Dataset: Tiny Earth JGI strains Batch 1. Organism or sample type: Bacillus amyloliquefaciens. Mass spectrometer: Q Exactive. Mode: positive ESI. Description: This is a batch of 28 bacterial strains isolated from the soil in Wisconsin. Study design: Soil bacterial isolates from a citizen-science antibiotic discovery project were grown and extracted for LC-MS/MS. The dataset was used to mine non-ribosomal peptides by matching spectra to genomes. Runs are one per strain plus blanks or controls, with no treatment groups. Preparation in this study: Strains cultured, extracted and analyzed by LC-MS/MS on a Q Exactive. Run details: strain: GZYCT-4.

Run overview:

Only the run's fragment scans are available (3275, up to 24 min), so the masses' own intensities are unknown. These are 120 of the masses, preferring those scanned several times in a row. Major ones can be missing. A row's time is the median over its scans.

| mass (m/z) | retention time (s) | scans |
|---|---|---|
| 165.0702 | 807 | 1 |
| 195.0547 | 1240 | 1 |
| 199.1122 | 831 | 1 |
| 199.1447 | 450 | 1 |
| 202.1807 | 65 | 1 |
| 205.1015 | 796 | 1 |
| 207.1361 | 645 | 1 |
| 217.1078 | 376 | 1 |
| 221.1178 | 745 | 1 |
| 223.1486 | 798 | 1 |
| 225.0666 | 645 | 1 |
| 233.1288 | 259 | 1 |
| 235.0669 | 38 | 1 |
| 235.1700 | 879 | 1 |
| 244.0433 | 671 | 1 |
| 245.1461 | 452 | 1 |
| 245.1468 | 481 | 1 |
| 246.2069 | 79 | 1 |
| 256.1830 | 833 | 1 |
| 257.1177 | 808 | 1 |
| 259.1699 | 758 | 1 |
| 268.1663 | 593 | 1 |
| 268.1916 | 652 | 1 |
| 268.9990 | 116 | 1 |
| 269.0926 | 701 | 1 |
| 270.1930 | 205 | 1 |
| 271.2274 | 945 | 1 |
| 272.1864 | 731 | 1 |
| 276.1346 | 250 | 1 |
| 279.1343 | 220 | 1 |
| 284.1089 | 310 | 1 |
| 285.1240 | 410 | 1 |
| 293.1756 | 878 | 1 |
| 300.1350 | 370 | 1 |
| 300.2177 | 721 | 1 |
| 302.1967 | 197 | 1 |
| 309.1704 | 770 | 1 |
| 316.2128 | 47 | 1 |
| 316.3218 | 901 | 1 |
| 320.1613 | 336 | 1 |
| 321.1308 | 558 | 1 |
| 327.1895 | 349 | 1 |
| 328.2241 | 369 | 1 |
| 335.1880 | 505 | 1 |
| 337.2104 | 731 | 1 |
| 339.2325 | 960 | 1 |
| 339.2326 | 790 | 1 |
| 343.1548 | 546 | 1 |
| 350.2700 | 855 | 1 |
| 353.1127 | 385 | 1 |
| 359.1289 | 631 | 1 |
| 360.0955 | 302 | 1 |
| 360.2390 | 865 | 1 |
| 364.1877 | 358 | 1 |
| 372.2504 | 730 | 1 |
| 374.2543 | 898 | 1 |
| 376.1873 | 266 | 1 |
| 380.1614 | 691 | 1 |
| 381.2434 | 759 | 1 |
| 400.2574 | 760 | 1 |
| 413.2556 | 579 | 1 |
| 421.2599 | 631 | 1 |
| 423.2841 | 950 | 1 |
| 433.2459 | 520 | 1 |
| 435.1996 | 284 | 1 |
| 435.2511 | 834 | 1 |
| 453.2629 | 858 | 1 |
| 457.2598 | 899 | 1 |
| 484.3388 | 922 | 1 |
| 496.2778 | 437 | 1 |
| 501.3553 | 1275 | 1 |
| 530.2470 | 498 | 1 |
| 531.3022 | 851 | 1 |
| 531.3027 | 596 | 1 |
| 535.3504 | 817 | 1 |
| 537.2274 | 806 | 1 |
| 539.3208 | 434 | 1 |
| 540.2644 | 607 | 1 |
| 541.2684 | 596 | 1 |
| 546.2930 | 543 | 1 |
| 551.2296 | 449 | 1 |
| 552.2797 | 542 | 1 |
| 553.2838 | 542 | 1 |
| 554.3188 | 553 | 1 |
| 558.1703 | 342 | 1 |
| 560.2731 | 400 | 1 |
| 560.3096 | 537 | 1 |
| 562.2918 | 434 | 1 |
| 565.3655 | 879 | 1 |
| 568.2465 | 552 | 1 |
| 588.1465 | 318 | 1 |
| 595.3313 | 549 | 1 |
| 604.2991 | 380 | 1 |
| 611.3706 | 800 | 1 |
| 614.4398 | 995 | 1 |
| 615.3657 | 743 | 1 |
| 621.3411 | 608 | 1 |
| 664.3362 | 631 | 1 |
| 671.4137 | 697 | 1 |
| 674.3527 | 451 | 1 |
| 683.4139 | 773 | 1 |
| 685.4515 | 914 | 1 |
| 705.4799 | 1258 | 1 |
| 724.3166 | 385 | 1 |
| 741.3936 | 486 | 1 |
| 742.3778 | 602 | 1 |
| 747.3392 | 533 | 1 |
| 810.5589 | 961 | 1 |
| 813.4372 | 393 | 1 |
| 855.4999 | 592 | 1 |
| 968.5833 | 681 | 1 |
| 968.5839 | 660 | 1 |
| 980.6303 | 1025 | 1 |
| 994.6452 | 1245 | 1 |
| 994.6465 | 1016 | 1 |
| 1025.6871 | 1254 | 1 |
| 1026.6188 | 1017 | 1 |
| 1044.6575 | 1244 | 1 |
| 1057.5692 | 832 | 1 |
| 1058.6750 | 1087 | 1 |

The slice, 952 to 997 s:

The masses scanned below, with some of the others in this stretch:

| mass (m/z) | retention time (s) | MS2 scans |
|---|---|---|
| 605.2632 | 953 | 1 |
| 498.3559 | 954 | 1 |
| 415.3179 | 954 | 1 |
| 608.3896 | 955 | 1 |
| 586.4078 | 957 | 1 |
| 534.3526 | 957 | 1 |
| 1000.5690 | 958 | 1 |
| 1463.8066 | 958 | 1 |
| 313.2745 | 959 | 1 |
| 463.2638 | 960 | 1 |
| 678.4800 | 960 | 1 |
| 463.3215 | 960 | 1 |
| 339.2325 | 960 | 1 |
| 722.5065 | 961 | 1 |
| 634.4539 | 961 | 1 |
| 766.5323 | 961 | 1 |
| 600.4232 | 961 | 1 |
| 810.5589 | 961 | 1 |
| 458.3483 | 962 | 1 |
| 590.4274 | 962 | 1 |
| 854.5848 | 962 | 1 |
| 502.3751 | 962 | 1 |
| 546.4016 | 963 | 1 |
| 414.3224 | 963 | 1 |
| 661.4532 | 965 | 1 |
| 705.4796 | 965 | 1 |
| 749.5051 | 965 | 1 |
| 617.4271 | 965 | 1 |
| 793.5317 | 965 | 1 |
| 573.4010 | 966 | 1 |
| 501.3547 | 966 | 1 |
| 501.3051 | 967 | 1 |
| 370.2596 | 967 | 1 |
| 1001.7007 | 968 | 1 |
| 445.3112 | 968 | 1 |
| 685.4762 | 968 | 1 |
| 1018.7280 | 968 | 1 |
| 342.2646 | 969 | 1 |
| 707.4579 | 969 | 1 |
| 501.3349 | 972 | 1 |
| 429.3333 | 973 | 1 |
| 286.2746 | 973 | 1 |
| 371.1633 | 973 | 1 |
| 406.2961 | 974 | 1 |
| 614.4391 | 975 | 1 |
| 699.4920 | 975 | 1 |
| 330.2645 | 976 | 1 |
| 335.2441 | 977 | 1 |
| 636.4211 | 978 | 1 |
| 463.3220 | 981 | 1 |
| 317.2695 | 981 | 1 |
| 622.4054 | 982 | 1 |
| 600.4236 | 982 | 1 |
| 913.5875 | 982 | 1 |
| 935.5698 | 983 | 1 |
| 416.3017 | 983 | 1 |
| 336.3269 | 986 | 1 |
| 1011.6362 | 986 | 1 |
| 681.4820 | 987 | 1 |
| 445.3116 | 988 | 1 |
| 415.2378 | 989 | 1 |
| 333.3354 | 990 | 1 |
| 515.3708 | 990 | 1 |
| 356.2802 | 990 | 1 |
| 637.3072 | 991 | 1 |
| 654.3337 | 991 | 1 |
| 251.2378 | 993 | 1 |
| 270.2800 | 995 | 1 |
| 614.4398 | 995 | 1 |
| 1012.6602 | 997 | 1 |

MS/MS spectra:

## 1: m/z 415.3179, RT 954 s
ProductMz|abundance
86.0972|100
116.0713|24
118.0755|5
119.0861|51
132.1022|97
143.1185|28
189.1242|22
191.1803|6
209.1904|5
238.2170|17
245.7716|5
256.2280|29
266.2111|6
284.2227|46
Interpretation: Likely formula C22H42N2O5 ([M+H]+, ion C22H43N2O5+). Estimated probability 0.98.
Fragment ions: 86.0972: C5H12N+ | 116.0713: C5H10NO2+ | 119.0861: C9H11+ | 132.1022: C6H14NO2+ | 143.1185: C7H15N2O+ | 189.1242: C8H17N2O3+ | 191.1803: C14H23+ | 209.1904: C14H25O+ | 238.2170: C15H28NO+ | 256.2280: C15H30NO2+ | 284.2227: C16H30NO3+

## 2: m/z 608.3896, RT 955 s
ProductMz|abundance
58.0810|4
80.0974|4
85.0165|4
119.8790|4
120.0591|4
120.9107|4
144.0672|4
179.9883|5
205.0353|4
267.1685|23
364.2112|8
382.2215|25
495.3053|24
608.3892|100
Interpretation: Likely formula C30H55N3O8 ([M+Na]+, ion C30H55N3NaO8+). This ion alone may not settle the call. Estimated probability 0.92.
Fragment ions: 144.0672: C7H9N2Na+• | 205.0353: C7H9O7+ | 267.1685: C12H24N2NaO3+ | 364.2112: C18H31NNaO5+ | 382.2215: C18H33NNaO6+ | 495.3053: C24H44N2NaO7+ | 608.3892: precursor

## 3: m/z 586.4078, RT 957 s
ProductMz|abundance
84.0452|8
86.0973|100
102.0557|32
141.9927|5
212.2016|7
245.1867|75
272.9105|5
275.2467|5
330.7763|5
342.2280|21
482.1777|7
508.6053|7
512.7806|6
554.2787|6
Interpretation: Appears at about the same time as scan 2, and the two masses fit one molecule, C30H55N3O8, as [M+Na]+ there and [M+H]+ here. That would make the ion C30H56N3O8+.
Fragment ions: 84.0452: C4H6NO+ | 86.0973: C5H12N+ | 102.0557: C4H8NO2+ | 212.2016: C13H26NO+ | 245.1867: C12H25N2O3+ | 342.2280: C18H32NO5+

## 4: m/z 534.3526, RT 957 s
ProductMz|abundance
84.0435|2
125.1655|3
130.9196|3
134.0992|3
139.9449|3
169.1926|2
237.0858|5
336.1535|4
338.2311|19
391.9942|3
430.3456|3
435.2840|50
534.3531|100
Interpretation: Likely formula C27H49N3O6 ([M+Na]+, ion C27H49N3NaO6+). This ion alone may not settle the call. Estimated probability 0.71.
Fragment ions: 237.0858: C9H14N2NaO4+ | 336.1535: C14H23N3NaO5+ | 338.2311: C17H33NNaO4+ | 430.3456: C26H44N3O2+ | 435.2840: C22H40N2NaO5+ | 534.3531: precursor

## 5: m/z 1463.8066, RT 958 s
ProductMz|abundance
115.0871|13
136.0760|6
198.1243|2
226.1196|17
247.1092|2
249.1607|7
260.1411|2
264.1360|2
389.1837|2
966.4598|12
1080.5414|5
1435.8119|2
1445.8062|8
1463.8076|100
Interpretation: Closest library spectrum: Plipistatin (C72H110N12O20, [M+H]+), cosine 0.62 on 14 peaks; too weak to name it. Losses from the precursor: CO to 1435.8119. Fragments with one fitting formula: 136.0760 C8H10NO+, 115.0871 C5H11N2O+. Often a marker: 136.0760 (tyrosine immonium); isomers are possible.

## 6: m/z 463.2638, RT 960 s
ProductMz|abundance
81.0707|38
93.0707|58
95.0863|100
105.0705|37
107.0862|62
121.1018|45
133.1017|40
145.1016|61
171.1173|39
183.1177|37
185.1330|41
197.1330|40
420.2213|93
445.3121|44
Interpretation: Tentative formulas, best first: C25H39N2O4S+ 0.68. Top candidate: [M+H]+ of C25H38N2O4S. Under C25H39N2O4S+: assigned ions: 420.2213 C23H34NO4S+, 197.1330 C15H17+, 185.1330 C14H17+, 183.1177 C14H15+, 171.1173 C13H15+, 145.1016 C11H13+, 133.1017 C10H13+, 121.1018 C9H13+, 107.0862 C8H11+, 105.0705 C8H9+, 95.0863 C7H11+, 93.0707 C7H9+, 81.0707 C6H9+.

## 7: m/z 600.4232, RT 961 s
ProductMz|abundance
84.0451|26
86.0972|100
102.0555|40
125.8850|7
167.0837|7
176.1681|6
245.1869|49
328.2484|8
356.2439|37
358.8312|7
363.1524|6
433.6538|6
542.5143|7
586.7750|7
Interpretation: Likely formula C31H57N3O8 ([M+H]+, ion C31H58N3O8+). Estimated probability 0.96.
Fragment ions: 84.0451: C4H6NO+ | 86.0972: C5H12N+ | 102.0555: C4H8NO2+ | 245.1869: C12H25N2O3+ | 356.2439: C19H34NO5+

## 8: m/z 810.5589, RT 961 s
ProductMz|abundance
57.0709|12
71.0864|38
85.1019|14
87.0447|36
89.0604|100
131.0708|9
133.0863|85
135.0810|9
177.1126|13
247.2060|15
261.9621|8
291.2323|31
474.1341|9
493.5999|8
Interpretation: Likely formula C41H76O14 ([M+NH4]+, ion C41H80NO14+). Estimated probability 0.95.
Possible structures for C41H76O14 [M+NH4]+ (probability): CCCCCCCCCc1ccc(OCCOCCOCCOCCOCCOCCOCCOCCOCCOCCOCCOCCOCCO)cc1 (44%) | CCCCCC(C)(CC)c1ccc(OCCOCCOCCOCCOCCOCCOCCOCCOCCOCCOCCOCCOCCO)cc1 (4%) | CCCCCCC(C)(C)c1ccc(OCCOCCOCCOCCOCCOCCOCCOCCOCCOCCOCCOCCOCCO)cc1 (4%) | CCC(C)CCC(CC)c1ccc(OCCOCCOCCOCCOCCOCCOCCOCCOCCOCCOCCOCCOCCO)cc1 (3%) | other (45%)
Fragment ions: 57.0709: C4H9+ | 71.0864: C5H11+ | 85.1019: C6H13+ | 87.0447: C4H7O2+ | 89.0604: C4H9O2+ | 131.0708: C6H11O3+ | 133.0863: C6H13O3+ | 135.0810: C9H11O+ | 177.1126: C8H17O4+ | 247.2060: C17H27O+ | 291.2323: C19H31O2+

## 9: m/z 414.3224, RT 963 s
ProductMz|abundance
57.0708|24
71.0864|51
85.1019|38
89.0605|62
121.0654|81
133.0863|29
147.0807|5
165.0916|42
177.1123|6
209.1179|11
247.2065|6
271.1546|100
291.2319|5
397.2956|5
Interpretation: Ion formula C23H44NO5+; adduct and structure open. Estimated probability 1.00.
Fragment ions: 57.0708: C4H9+ | 71.0864: C5H11+ | 85.1019: C6H13+ | 121.0654: C8H9O+ | 147.0807: C10H11O+ | 165.0916: C10H13O2+ | 209.1179: C12H17O3+ | 271.1546: C14H23O5+ | 397.2956: C23H41O5+

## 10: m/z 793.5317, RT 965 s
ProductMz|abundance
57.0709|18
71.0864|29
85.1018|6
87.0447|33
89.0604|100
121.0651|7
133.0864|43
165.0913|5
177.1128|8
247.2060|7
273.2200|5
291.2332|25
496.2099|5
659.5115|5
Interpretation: Elutes with scan 8, and together they fit one molecule, C41H76O14, as [M+NH4]+ there and [M+H]+ here. [M+H]+ of C41H76O14, probably CCCCCCCCCc1ccc(OCCOCCOCCOCCOCCOCCOCCOCCOCCOCCOCCOCCOCCO)cc1. Estimated probability 0.72.
Possible structures for C41H76O14 [M+H]+ (probability): CCCCCCCCCc1ccc(OCCOCCOCCOCCOCCOCCOCCOCCOCCOCCOCCOCCOCCO)cc1 (72%) | other (28%)
Fragment ions: 57.0709: C4H9+ from *CCCC | 71.0864: C5H11+ from *CCCCC | 85.1018: C6H13+ from *CCCCCC | 87.0447: C4H7O2+ | 89.0604: C4H9O2+ from *CCOCCO | 121.0651: C8H9O+ | 133.0864: C6H13O3+ from *CCOCCOCCO | 165.0913: C10H13O2+ | 177.1128: C8H17O4+ from *CCOCCOCCOCCO | 247.2060: C17H27O+ from *CCOc1ccc(CCCCCCCCC)cc1 | 291.2332: C19H31O2+ from *CCOCCOc1ccc(CCCCCCCCC)cc1 | 659.5115: C37H71O9+

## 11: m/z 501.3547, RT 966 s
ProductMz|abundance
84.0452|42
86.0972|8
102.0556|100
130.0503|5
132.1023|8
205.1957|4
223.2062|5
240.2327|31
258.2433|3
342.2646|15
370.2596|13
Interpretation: Likely formula C26H48N2O7 ([M+H]+, ion C26H49N2O7+). Estimated probability 1.00. Likely class: Carboxylic acids and derivatives.
Fragment ions: 84.0452: C4H6NO+ | 86.0972: C5H12N+ | 102.0556: C4H8NO2+ | 130.0503: C5H8NO3+ | 132.1023: C6H14NO2+ | 223.2062: C15H27O+ | 240.2327: C15H30NO+ | 342.2646: C19H36NO4+ | 370.2596: C20H36NO5+

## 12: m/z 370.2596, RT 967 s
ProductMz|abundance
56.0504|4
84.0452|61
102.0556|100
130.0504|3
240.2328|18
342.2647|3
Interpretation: Ion formula C20H36NO5+; adduct and structure open. Estimated probability 1.00.
Fragment ions: 56.0504: C3H6N+ | 84.0452: C4H6NO+ | 102.0556: C4H8NO2+ | 240.2328: C15H30NO+

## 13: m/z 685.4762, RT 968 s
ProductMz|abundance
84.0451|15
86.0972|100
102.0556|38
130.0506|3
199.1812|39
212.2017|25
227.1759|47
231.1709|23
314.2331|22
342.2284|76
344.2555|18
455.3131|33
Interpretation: Likely formula C35H64N4O9 ([M+H]+, ion C35H65N4O9+). Estimated probability 0.99.
Fragment ions: 84.0451: C4H6NO+ | 86.0972: C5H12N+ | 102.0556: C4H8NO2+ | 199.1812: C11H23N2O+ | 212.2017: C13H26NO+ | 227.1759: C12H23N2O2+ | 231.1709: C11H23N2O3+ | 314.2331: C17H32NO4+ | 342.2284: C18H32NO5+ | 344.2555: C17H34N3O4+ | 455.3131: C24H43N2O6+

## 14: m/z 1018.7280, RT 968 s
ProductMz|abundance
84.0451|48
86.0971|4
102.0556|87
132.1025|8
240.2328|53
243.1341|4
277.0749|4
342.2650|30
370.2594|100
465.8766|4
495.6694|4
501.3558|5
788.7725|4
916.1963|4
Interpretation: Comes out with scan 11, and together they fit one molecule, C26H48N2O7, as [M+H]+ there and [2M+NH4]+ here. So this ion is probably C52H100N5O14+.
Fragment ions: 84.0451: C4H6NO+ | 86.0971: C5H12N+ | 102.0556: C4H8NO2+ | 132.1025: C6H14NO2+ | 240.2328: C15H30NO+ | 243.1341: C11H19N2O4+ | 342.2650: C19H36NO4+ | 370.2594: C20H36NO5+ | 501.3558: C26H49N2O7+

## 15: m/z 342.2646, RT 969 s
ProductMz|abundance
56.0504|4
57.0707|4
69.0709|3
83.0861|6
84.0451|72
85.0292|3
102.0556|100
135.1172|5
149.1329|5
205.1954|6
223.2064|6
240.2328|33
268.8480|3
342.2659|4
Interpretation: Ion formula C19H36NO4+; adduct and structure open. Estimated probability 0.99.
Fragment ions: 83.0861: C6H11+ | 84.0451: C4H6NO+ | 102.0556: C4H8NO2+ | 135.1172: C10H15+ | 149.1329: C11H17+ | 205.1954: C15H25+ | 223.2064: C15H27O+ | 240.2328: C15H30NO+ | 342.2659: precursor

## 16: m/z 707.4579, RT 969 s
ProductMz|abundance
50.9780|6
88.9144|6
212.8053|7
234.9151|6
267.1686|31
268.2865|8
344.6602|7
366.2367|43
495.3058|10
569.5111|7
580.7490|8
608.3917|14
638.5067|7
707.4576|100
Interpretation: Comes out with scan 13, and the two masses fit one molecule, C35H64N4O9, as [M+H]+ there and [M+Na]+ here. That would make the ion C35H64N4NaO9+.
Fragment ions: 267.1686: C12H24N2NaO3+ | 366.2367: C17H33N3NaO4+ | 707.4576: precursor

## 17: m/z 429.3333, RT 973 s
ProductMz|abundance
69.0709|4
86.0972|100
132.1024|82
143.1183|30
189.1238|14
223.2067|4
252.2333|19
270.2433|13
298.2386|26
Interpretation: Likely formula C23H44N2O5 ([M+H]+, ion C23H45N2O5+). Estimated probability 0.99.
Fragment ions: 69.0709: C5H9+ | 86.0972: C5H12N+ | 132.1024: C6H14NO2+ | 143.1183: C7H15N2O+ | 189.1238: C8H17N2O3+ | 223.2067: C15H27O+ | 252.2333: C16H30NO+ | 270.2433: C16H32NO2+ | 298.2386: C17H32NO3+

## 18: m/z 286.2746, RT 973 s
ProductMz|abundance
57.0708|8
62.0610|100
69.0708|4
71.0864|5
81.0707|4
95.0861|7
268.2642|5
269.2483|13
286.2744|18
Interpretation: [M+H]+, C17H35NO2, CCCCCCCCCCCCCCC(=O)NCCO, Pentadecanoyl Ethanolamide [level 2] Chain isomers are possible.
Fragment ions: 57.0708: C4H9+ | 62.0610: C2H8NO+ | 69.0708: C5H9+ | 71.0864: C5H11+ | 81.0707: C6H9+ | 95.0861: C7H11+ | 268.2642: C17H34NO+ | 269.2483: C17H33O2+ | 286.2744: precursor

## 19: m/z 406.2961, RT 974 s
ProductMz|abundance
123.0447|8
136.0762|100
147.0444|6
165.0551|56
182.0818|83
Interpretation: Tyr-C15:0, C24H39NO4, [M+H]+, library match (level 2). SMILES CCCCCCCCCCCCCCC(=O)NC(Cc1ccc(O)cc1)C(=O)O Chain, branch and double-bond positions are not determined.
Fragment ions: 123.0447: C7H7O2+ | 136.0762: C8H10NO+ | 147.0444: C9H7O2+ | 165.0551: C9H9O3+ | 182.0818: C9H12NO3+

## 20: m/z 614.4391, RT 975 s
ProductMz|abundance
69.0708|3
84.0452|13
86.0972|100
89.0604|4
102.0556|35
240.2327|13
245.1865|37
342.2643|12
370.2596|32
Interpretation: Likely formula C32H59N3O8 ([M+H]+, ion C32H60N3O8+). Estimated probability 0.98.
Fragment ions: 84.0452: C4H6NO+ | 86.0972: C5H12N+ | 102.0556: C4H8NO2+ | 240.2327: C15H30NO+ | 245.1865: C12H25N2O3+ | 342.2643: C19H36NO4+ | 370.2596: C20H36NO5+

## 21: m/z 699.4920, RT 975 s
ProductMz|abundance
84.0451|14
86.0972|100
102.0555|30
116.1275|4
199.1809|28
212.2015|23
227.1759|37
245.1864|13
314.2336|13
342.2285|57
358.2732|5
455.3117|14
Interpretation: Likely formula C36H66N4O9 ([M+H]+, ion C36H67N4O9+). Estimated probability 0.87.
Possible structures for C36H66N4O9 [M+H]+ (probability): CC(C)CCCCCCCC(O)CC(=O)NC(CCC(=O)O)C(=O)NC(CC(C)C)C(=O)NC(CC(C)C)C(=O)NC(CC(C)C)C(=O)O (in silico) (10%) | other (90%)
Fragment ions: 84.0451: C4H6NO+ | 86.0972: C5H12N+ | 102.0555: C4H8NO2+ | 199.1809: C11H23N2O+ | 212.2015: C13H26NO+ | 227.1759: C12H23N2O2+ | 245.1864: C12H25N2O3+ | 314.2336: C17H32NO4+ | 342.2285: C18H32NO5+

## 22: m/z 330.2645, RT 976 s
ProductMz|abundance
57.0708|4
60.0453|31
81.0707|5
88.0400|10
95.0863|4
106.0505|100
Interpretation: Likely formula C18H35NO4 ([M+H]+, ion C18H36NO4+). Estimated probability 1.00.
Fragment ions: 57.0708: C4H9+ | 60.0453: C2H6NO+ | 81.0707: C6H9+ | 88.0400: C3H6NO2+ | 95.0863: C7H11+ | 106.0505: C3H8NO3+

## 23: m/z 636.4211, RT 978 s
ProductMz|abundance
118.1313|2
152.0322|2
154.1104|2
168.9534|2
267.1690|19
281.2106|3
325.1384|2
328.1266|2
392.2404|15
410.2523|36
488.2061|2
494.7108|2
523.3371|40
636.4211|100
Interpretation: Comes out with scan 20, and the two masses fit one molecule, C32H59N3O8, as [M+H]+ there and [M+Na]+ here. The ion is then C32H59N3NaO8+.
Fragment ions: 152.0322: C5H7NNaO3+ | 267.1690: C12H24N2NaO3+ | 325.1384: C13H22N2NaO6+ | 392.2404: C17H34N3O7+ | 523.3371: C26H48N2NaO7+ | 636.4211: precursor

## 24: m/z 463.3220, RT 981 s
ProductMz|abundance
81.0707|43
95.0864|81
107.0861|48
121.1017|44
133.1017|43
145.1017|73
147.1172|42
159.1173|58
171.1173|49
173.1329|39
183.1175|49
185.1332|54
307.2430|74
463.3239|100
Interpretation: Ion formula probably C31H43O3+. Estimated probability 0.81.
Fragment ions: 81.0707: C6H9+ | 95.0864: C7H11+ | 107.0861: C8H11+ | 121.1017: C9H13+ | 133.1017: C10H13+ | 145.1017: C11H13+ | 147.1172: C11H15+ | 159.1173: C12H15+ | 171.1173: C13H15+ | 173.1329: C13H17+ | 183.1175: C14H15+ | 185.1332: C14H17+ | 307.2430: C23H31+ | 463.3239: precursor

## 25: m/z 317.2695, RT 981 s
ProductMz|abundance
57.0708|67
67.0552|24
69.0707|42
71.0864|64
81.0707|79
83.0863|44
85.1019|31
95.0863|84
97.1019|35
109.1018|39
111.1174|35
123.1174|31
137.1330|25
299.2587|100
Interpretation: [M+H]+ of MG 15:0, C18H36O4. Estimated probability 0.93.
Fragment ions: 57.0708: C4H9+ | 67.0552: C5H7+ | 69.0707: C5H9+ | 71.0864: C5H11+ | 81.0707: C6H9+ | 83.0863: C6H11+ | 85.1019: C6H13+ | 95.0863: C7H11+ | 97.1019: C7H13+ | 109.1018: C8H13+ | 111.1174: C8H15+ | 123.1174: C9H15+ | 137.1330: C10H17+ | 299.2587: C18H35O3+

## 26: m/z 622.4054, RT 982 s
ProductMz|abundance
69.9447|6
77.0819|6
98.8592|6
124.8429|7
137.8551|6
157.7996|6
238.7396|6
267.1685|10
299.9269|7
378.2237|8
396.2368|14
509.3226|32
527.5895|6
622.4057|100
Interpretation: Likely formula C31H57N3O8 ([M+Na]+, ion C31H57N3NaO8+). This ion alone may not settle the call. Estimated probability 0.92.
Fragment ions: 267.1685: C12H24N2NaO3+ | 622.4057: precursor

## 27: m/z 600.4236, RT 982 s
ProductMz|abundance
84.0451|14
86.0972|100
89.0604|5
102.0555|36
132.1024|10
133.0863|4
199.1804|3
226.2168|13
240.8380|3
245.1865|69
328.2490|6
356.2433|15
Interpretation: Elutes with scan 26, and the two masses fit one molecule, C31H57N3O8, as [M+Na]+ there and [M+H]+ here. The ion is then C31H58N3O8+.
Fragment ions: 84.0451: C4H6NO+ | 86.0972: C5H12N+ | 102.0555: C4H8NO2+ | 132.1024: C6H14NO2+ | 226.2168: C14H28NO+ | 245.1865: C12H25N2O3+ | 328.2490: C18H34NO4+ | 356.2433: C19H34NO5+

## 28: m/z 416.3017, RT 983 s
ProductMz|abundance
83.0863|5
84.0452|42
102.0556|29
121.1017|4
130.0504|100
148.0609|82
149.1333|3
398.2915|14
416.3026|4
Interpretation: Likely formula C22H41NO6 ([M+H]+, ion C22H42NO6+). Estimated probability 0.99. Likely class: Carboxylic acids and derivatives.
Possible structures for C22H41NO6 [M+H]+ (probability): CCCCCCCCCCCCCCC(O)CC(=O)NC(CCC(=O)O)C(=O)O (in silico) (19%) | other (81%)
Fragment ions: 83.0863: C6H11+ | 84.0452: C4H6NO+ | 102.0556: C4H8NO2+ | 130.0504: C5H8NO3+ | 148.0609: C5H10NO4+ | 398.2915: C22H40NO5+ | 416.3026: precursor

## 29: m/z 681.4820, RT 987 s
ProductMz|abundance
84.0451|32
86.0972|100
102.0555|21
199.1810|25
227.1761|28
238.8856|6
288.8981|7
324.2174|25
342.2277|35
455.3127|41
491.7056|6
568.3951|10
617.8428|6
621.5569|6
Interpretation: Ion formula probably C36H65N4O8+. Estimated probability 0.67.
Fragment ions: 84.0451: C4H6NO+ | 86.0972: C5H12N+ | 102.0555: C4H8NO2+ | 199.1810: C11H23N2O+ | 227.1761: C12H23N2O2+ | 324.2174: C18H30NO4+ | 455.3127: C24H43N2O6+

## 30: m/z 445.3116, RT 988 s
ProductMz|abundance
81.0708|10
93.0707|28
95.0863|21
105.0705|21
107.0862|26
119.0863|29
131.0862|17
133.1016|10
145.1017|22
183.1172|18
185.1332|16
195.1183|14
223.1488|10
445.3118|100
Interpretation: Ion formula probably C31H41O2+. Estimated probability 0.55.
Fragment ions: 81.0708: C6H9+ | 93.0707: C7H9+ | 95.0863: C7H11+ | 105.0705: C8H9+ | 107.0862: C8H11+ | 119.0863: C9H11+ | 131.0862: C10H11+ | 133.1016: C10H13+ | 145.1017: C11H13+ | 183.1172: C14H15+ | 185.1332: C14H17+ | 195.1183: C15H15+ | 223.1488: C17H19+ | 445.3118: precursor

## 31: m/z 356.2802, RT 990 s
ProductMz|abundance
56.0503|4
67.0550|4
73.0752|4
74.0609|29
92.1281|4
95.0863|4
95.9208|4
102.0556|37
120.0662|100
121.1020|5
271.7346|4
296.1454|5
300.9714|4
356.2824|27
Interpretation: C20H37NO4, seen as [M+H]+: FA 16:1 amide of threonine. The spectrum does not separate it from FA 16:1 amide of homoserine.
Fragment ions: 56.0503: C3H6N+ | 67.0550: C5H7+ | 74.0609: C3H8NO+ | 95.0863: C7H11+ | 102.0556: C4H8NO2+ | 120.0662: C4H10NO3+ | 121.1020: C9H13+ | 356.2824: precursor

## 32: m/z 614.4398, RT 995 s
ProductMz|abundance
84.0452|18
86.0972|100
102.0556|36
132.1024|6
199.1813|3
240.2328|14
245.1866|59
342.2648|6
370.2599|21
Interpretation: Likely formula C32H59N3O8 ([M+H]+, ion C32H60N3O8+). Estimated probability 0.99.
Fragment ions: 84.0452: C4H6NO+ | 86.0972: C5H12N+ | 102.0556: C4H8NO2+ | 132.1024: C6H14NO2+ | 240.2328: C15H30NO+ | 245.1866: C12H25N2O3+ | 342.2648: C19H36NO4+ | 370.2599: C20H36NO5+

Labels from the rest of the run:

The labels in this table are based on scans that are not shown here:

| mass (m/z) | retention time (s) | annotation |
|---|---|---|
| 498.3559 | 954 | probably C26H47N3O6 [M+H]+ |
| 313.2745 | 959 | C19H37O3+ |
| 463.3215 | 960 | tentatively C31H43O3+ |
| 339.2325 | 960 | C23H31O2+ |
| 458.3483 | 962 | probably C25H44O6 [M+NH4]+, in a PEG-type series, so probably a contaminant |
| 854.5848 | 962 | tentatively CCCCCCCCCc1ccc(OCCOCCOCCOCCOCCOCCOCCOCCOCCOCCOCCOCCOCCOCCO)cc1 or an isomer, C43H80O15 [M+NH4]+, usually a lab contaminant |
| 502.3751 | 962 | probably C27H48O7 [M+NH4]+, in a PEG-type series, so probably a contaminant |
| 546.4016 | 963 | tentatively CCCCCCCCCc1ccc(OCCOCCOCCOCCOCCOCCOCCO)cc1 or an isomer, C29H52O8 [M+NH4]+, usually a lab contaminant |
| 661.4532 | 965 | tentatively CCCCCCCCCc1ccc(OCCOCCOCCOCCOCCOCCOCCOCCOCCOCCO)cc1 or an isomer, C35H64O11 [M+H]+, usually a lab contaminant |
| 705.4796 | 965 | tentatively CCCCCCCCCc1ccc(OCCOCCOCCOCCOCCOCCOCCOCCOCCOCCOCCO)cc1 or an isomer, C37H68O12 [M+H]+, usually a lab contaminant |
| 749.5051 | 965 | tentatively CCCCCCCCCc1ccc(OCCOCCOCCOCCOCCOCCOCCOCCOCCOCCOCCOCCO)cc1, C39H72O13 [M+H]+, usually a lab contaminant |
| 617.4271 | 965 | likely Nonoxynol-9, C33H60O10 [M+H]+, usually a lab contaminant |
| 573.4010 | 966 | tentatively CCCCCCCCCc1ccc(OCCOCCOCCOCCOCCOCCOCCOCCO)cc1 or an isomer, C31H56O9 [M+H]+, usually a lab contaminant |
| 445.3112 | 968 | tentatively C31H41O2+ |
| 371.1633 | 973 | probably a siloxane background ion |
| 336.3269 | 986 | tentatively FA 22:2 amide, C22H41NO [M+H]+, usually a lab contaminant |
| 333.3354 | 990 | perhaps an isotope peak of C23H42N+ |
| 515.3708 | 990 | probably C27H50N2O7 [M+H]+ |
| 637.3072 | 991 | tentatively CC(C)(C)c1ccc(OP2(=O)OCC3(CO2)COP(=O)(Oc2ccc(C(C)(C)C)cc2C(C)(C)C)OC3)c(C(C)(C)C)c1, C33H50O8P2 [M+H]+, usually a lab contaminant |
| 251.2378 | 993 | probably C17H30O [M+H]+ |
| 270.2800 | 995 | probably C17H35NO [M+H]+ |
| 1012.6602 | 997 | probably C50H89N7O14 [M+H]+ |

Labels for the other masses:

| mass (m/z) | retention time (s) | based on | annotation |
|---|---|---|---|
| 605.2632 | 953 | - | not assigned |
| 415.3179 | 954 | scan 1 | probably C22H42N2O5 [M+H]+ |
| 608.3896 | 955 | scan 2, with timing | probably [M+Na]+ of the molecule that gives 586.4078 (C30H55N3O8) |
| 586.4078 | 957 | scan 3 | probably C30H55N3O8 [M+H]+ |
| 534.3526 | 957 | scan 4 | probably C27H49N3O6 [M+Na]+ |
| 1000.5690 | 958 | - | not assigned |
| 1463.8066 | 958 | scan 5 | not assigned |
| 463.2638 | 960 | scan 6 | not assigned |
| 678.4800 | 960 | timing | probably [M+NH4]+ of the molecule that gives 661.4532 (C35H64O11), usually a lab contaminant |
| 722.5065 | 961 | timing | probably [M+NH4]+ of the molecule that gives 705.4796 (C37H68O12), usually a lab contaminant |
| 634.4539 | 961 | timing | probably [M+NH4]+ of the molecule that gives 617.4271 (likely Nonoxynol-9), usually a lab contaminant |
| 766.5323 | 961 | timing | probably [M+NH4]+ of the molecule that gives 749.5051 (C39H72O13), usually a lab contaminant |
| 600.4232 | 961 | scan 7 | probably C31H57N3O8 [M+H]+ |
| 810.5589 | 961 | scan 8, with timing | probably [M+NH4]+ of the molecule that gives 793.5317 (C41H76O14), usually a lab contaminant |
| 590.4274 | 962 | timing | probably [M+NH4]+ of the molecule that gives 573.4010 (tentatively CCCCCCCCCc1ccc(OCCOCCOCCOCCOCCOCCOCCOCCO)cc1 or an isomer), usually a lab contaminant |
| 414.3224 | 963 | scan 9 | C23H44NO5+, in a PEG-type series, so probably a contaminant |
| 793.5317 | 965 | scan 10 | likely CCCCCCCCCc1ccc(OCCOCCOCCOCCOCCOCCOCCOCCOCCOCCOCCOCCOCCO)cc1, C41H76O14 [M+H]+, usually a lab contaminant |
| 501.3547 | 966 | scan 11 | probably C26H48N2O7 [M+H]+ |
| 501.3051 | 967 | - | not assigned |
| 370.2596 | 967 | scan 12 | C20H36NO5+ |
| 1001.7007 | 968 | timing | probably [2M+H]+ of the molecule that gives 501.3547 (C26H48N2O7) |
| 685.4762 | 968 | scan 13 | probably C35H64N4O9 [M+H]+ |
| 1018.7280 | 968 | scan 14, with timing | probably [2M+NH4]+ of the molecule that gives 501.3547 (C26H48N2O7) |
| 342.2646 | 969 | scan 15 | C19H36NO4+ |
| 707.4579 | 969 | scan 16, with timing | probably [M+Na]+ of the molecule that gives 685.4762 (C35H64N4O9) |
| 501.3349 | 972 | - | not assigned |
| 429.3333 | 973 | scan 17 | probably C23H44N2O5 [M+H]+ |
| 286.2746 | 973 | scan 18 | putatively Pentadecanoyl Ethanolamide or an isomer, C17H35NO2 [M+H]+ |
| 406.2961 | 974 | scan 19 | putatively Tyr-C15:0 or an isomer, C24H39NO4 [M+H]+ |
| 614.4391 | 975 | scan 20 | probably C32H59N3O8 [M+H]+ |
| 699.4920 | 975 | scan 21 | probably C36H66N4O9 [M+H]+ |
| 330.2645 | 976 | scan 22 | probably C18H35NO4 [M+H]+ |
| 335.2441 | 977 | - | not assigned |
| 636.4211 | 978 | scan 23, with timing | probably [M+Na]+ of the molecule that gives 614.4391 (C32H59N3O8) |
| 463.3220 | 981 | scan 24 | tentatively C31H43O3+ |
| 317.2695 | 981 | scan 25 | MG 15:0, C18H36O4 [M+H]+ |
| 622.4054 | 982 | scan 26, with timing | probably [M+Na]+ of the molecule that gives 600.4236 (C31H57N3O8) |
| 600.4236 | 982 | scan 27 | probably C31H57N3O8 [M+H]+ |
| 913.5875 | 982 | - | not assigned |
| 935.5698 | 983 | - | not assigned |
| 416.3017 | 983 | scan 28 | probably C22H41NO6 [M+H]+ |
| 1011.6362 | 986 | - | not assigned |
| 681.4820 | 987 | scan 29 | tentatively C36H65N4O8+ |
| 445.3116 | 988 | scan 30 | tentatively C31H41O2+ |
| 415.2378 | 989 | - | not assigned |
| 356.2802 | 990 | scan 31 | putatively FA 16:1 amide of threonine or an isomer, C20H37NO4 [M+H]+ |
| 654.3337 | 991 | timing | probably [M+NH4]+ of the molecule that gives 637.3072 (C33H50O8P2), usually a lab contaminant |
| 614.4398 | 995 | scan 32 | probably C32H59N3O8 [M+H]+ |

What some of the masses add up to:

- At 957 s, 2 masses probably come from one molecule, C30H55N3O8: 586.4078 [M+H]+ and 608.3896 [M+Na]+.
- At 965 s, 2 masses probably come from one molecule, tentatively CCCCCCCCCc1ccc(OCCOCCOCCOCCOCCOCCOCCOCCOCCOCCO)cc1 or an isomer (C35H64O11), usually a lab contaminant: 661.4532 [M+H]+ and 678.4800 [M+NH4]+.
- At 965 s, 2 masses probably come from one molecule, tentatively CCCCCCCCCc1ccc(OCCOCCOCCOCCOCCOCCOCCOCCOCCOCCOCCO)cc1 or an isomer (C37H68O12), usually a lab contaminant: 705.4796 [M+H]+ and 722.5065 [M+NH4]+.
- At 965 s, 2 masses probably come from one molecule, tentatively CCCCCCCCCc1ccc(OCCOCCOCCOCCOCCOCCOCCOCCOCCOCCOCCOCCO)cc1 (C39H72O13), usually a lab contaminant: 749.5051 [M+H]+ and 766.5323 [M+NH4]+.
- At 965 s, 2 masses probably come from one molecule, likely Nonoxynol-9 (C33H60O10), usually a lab contaminant: 617.4271 [M+H]+ and 634.4539 [M+NH4]+.
- At 965 s, 2 masses probably come from one molecule, likely CCCCCCCCCc1ccc(OCCOCCOCCOCCOCCOCCOCCOCCOCCOCCOCCOCCOCCO)cc1 (C41H76O14), usually a lab contaminant: 793.5317 [M+H]+ and 810.5589 [M+NH4]+.
- At 966 s, 2 masses probably come from one molecule, tentatively CCCCCCCCCc1ccc(OCCOCCOCCOCCOCCOCCOCCOCCO)cc1 or an isomer (C31H56O9), usually a lab contaminant: 573.4010 [M+H]+ and 590.4274 [M+NH4]+.
- At 966 s, 3 masses probably come from one molecule, C26H48N2O7: 501.3547 [M+H]+, 1001.7007 [2M+H]+ and 1018.7280 [2M+NH4]+.
- At 968 s, 2 masses probably come from one molecule, C35H64N4O9: 685.4762 [M+H]+ and 707.4579 [M+Na]+.
- At 975 s, 2 masses probably come from one molecule, C32H59N3O8: 614.4391 [M+H]+ and 636.4211 [M+Na]+.
- At 982 s, 2 masses probably come from one molecule, C31H57N3O8: 600.4236 [M+H]+ and 622.4054 [M+Na]+.
- At 991 s, 2 masses probably come from one molecule, tentatively CC(C)(C)c1ccc(OP2(=O)OCC3(CO2)COP(=O)(Oc2ccc(C(C)(C)C)cc2C(C)(C)C)OC3)c(C(C)(C)C)c1 (C33H50O8P2), usually a lab contaminant: 637.3072 [M+H]+ and 654.3337 [M+NH4]+.